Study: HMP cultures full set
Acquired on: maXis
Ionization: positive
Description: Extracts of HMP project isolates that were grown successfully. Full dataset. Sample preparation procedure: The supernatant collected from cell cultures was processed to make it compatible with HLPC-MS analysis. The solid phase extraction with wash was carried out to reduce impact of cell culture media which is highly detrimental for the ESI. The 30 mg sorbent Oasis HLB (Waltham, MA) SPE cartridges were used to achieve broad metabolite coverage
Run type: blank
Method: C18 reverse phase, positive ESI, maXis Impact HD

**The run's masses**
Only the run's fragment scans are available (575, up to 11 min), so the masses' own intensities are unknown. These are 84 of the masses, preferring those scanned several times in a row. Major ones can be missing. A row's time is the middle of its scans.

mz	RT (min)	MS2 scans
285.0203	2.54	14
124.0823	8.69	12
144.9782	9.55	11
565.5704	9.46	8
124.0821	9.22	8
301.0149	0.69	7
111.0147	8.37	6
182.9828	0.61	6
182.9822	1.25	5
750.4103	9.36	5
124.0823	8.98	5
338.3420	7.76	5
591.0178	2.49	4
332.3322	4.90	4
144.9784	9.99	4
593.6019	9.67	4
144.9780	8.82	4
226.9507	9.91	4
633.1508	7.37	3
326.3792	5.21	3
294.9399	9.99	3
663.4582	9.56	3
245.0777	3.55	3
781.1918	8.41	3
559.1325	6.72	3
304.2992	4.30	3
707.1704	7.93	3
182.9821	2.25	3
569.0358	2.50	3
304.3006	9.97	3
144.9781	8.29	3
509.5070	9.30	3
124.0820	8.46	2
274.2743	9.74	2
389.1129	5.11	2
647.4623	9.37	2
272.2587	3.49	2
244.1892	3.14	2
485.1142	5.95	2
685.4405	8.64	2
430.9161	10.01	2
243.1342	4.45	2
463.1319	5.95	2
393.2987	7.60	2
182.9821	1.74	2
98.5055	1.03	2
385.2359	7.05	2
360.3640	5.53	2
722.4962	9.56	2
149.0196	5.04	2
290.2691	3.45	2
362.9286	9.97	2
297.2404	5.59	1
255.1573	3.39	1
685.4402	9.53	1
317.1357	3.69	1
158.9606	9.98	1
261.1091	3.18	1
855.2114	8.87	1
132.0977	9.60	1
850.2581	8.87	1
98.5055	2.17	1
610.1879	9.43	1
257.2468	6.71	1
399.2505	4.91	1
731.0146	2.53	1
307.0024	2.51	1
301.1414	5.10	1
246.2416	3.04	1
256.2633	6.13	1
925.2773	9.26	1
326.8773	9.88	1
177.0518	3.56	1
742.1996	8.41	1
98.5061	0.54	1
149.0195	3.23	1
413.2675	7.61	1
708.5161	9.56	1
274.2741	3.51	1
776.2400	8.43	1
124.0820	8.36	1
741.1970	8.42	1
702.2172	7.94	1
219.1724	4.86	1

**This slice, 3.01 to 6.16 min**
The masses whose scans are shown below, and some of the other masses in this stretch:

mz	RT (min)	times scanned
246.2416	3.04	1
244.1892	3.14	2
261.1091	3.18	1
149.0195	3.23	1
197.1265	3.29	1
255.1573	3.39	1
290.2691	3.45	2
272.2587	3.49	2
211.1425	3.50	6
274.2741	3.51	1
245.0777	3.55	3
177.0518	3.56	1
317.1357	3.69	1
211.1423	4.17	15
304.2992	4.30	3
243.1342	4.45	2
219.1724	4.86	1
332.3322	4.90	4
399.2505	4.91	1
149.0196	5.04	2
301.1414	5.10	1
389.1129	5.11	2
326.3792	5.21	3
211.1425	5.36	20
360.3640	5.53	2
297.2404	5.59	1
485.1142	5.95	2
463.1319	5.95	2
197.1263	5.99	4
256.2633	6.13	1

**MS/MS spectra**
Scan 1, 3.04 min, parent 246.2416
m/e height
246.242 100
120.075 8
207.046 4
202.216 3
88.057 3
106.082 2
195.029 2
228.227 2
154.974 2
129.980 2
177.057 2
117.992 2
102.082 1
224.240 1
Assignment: Composition C14H32NO2+; not identified further. A better scan would help confirm this.

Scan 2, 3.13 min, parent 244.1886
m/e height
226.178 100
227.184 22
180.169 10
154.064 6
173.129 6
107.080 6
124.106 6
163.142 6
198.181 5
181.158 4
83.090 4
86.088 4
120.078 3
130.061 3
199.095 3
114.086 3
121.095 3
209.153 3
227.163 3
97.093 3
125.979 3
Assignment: C13H26NO3+; most likely C13H25NO3 as [M+H]+. No structure assigned. A better scan would help confirm this. (p = 0.77).
Peaks: 226.178 = C13H24NO2+ loss of H2O

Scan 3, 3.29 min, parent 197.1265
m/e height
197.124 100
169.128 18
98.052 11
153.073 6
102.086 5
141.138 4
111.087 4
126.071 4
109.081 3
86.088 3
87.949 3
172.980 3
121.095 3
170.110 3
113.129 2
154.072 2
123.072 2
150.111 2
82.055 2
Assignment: Unassigned.

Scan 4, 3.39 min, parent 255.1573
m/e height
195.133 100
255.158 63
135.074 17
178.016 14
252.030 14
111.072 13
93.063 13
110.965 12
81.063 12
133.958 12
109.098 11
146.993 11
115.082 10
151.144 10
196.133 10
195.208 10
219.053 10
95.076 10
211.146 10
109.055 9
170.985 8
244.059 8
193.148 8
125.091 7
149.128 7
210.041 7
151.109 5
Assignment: Ion formula probably C12H24NaO4+. Much of the strong signal is not assigned to this ion.

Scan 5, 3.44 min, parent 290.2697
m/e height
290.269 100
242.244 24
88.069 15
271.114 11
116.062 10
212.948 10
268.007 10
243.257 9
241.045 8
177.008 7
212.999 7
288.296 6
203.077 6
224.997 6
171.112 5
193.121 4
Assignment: Ion formula probably C16H36NO3+. A better scan would help confirm this.

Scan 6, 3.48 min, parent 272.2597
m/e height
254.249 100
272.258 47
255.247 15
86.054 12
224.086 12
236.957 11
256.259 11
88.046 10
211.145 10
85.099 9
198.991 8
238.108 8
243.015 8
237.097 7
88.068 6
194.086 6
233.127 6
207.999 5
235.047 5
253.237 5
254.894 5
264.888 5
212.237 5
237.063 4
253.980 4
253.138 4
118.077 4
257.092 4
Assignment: Ion formula probably C16H34NO2+.

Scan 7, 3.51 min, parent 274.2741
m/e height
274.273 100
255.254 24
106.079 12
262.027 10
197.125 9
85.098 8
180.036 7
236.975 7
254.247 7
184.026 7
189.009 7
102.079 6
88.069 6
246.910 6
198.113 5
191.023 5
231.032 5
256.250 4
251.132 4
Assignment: Ion formula probably C16H36NO2+.

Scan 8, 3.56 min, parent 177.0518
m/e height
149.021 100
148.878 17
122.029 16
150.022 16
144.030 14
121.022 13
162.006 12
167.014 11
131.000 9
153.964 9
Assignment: Ion formula probably C8H10NaO3+. The call may need more than this one scan. (p = 0.62).
Peaks: 149.021 = C6H6NaO3+ loss of C2H4

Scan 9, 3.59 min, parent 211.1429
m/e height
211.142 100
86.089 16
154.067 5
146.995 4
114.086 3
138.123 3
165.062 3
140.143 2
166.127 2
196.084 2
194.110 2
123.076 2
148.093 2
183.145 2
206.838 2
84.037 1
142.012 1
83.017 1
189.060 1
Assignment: Ion formula probably C11H19N2O2+. A better scan would help confirm this.

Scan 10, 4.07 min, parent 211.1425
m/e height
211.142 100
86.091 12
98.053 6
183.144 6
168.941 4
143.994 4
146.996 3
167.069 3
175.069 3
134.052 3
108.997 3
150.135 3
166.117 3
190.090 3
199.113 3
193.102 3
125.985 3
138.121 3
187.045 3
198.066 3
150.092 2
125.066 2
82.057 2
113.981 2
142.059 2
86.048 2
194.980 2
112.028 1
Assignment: Composition C11H19N2O2+; not identified further. A better scan would help confirm this.

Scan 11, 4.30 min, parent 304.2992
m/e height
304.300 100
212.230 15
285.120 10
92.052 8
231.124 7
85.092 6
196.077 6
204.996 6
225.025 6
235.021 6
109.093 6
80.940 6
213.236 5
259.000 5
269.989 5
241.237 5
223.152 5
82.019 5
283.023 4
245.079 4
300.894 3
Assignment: Composition C21H38N+; not identified further. A better scan would help confirm this.

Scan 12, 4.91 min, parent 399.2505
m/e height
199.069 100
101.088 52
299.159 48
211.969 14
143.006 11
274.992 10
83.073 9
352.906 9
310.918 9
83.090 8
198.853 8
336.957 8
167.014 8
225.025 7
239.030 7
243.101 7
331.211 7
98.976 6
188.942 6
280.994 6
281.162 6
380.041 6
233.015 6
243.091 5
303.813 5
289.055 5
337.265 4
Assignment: Ion formula probably C18H40O7P+.

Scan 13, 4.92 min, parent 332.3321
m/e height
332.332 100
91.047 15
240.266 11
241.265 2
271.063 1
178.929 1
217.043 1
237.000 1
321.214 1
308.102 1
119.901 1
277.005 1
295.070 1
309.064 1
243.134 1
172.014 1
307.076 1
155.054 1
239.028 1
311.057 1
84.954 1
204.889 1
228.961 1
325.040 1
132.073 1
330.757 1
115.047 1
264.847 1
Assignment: Ion formula probably C23H42N+.

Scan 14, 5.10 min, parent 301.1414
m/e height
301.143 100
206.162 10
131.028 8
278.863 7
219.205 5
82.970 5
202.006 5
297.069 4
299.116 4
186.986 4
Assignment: Ion formula probably C16H22NaO4+. A better scan would help confirm this.

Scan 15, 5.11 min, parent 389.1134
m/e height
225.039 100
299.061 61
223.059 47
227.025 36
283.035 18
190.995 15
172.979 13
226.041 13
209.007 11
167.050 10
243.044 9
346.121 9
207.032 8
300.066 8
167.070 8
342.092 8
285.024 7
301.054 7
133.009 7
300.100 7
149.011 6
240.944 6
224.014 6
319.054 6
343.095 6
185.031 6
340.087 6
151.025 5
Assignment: Ion formula probably C20H16F3N2O3+. A better scan would help confirm this. (p = 0.81).
Peaks: 167.070 = C9H11O3+; 185.031 = C8H4F3N2+; 190.995 = C7H2F3O3+; 223.059 = C9H10F3O3+; 283.035 = C17H6F3O+; 342.092 = C19H14F2NO3+ loss of CH2FN

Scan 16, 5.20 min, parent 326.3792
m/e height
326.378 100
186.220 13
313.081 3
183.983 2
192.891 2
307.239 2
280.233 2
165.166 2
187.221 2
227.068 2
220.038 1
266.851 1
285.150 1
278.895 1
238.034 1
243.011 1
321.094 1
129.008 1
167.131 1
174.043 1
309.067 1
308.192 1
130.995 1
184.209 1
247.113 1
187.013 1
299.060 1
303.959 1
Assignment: Tentatively Didecyl-dimethylammonium, CCCCCCCCCC[N+](C)(C)CCCCCCCCCC or a related isomer (C22H48N, [M]+).

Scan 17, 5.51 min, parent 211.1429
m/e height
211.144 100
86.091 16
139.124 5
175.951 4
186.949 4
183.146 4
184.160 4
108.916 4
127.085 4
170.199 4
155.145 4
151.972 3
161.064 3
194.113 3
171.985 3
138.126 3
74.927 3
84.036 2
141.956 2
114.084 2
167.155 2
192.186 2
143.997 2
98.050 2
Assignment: Composition C11H19N2O2+; not identified further. A better scan would help confirm this.

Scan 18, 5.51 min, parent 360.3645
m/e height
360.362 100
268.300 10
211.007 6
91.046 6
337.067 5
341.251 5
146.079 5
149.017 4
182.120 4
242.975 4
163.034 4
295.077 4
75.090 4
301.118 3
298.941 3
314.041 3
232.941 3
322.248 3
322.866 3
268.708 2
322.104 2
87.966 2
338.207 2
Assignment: Ion formula probably C25H46N+. A better scan would help confirm this.

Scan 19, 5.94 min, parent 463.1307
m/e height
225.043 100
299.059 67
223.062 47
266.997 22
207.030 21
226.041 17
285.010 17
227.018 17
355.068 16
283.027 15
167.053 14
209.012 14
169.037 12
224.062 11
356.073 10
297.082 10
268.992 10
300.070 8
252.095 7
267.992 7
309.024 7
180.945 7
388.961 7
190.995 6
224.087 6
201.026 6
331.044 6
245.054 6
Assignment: Reads as siloxane background ion. (p = 0.75)

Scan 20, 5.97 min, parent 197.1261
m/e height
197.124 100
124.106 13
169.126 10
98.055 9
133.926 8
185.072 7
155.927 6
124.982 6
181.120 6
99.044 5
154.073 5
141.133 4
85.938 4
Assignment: Ion formula probably C8H18N2NaO2+. A better scan would help confirm this.

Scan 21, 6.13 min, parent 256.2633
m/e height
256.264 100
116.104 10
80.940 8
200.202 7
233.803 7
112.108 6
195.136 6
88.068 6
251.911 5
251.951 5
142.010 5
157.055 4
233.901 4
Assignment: Ion formula probably C16H34NO+. A better scan would help confirm this.

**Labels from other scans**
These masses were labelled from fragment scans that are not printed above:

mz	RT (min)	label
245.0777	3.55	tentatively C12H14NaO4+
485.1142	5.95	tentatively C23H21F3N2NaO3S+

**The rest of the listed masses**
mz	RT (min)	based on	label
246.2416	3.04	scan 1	probably C14H32NO2+
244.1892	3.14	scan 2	probably C13H25NO3 [M+H]+
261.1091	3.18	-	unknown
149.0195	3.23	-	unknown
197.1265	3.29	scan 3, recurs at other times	unknown (perhaps background, or a peak's tail)
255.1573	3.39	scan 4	tentatively C12H24NaO4+ (the spectrum may be mixed)
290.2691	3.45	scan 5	tentatively C16H36NO3+
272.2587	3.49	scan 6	tentatively C16H34NO2+
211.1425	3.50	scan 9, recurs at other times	tentatively C11H19N2O2+ (perhaps background, or a peak's tail)
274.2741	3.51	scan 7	tentatively C16H36NO2+
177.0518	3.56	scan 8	tentatively C8H10NaO3+
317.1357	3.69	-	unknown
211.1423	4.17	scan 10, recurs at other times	probably C11H19N2O2+ (perhaps background, or a peak's tail)
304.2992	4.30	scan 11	probably C21H38N+
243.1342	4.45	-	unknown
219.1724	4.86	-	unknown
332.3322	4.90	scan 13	tentatively C23H42N+
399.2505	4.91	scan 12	tentatively C18H40O7P+
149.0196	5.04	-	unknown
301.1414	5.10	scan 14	tentatively C16H22NaO4+
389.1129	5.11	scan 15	tentatively C20H16F3N2O3+
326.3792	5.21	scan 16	tentatively Didecyl-dimethylammonium or an isomer, C22H48N [M]+, usually a lab contaminant
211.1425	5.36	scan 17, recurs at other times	probably C11H19N2O2+ (perhaps background, or a peak's tail)
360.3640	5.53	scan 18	tentatively C25H46N+
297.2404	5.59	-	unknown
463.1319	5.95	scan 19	probably a siloxane background ion
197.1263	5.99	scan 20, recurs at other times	tentatively C8H18N2NaO2+ (perhaps background, or a peak's tail)
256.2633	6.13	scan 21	tentatively C16H34NO+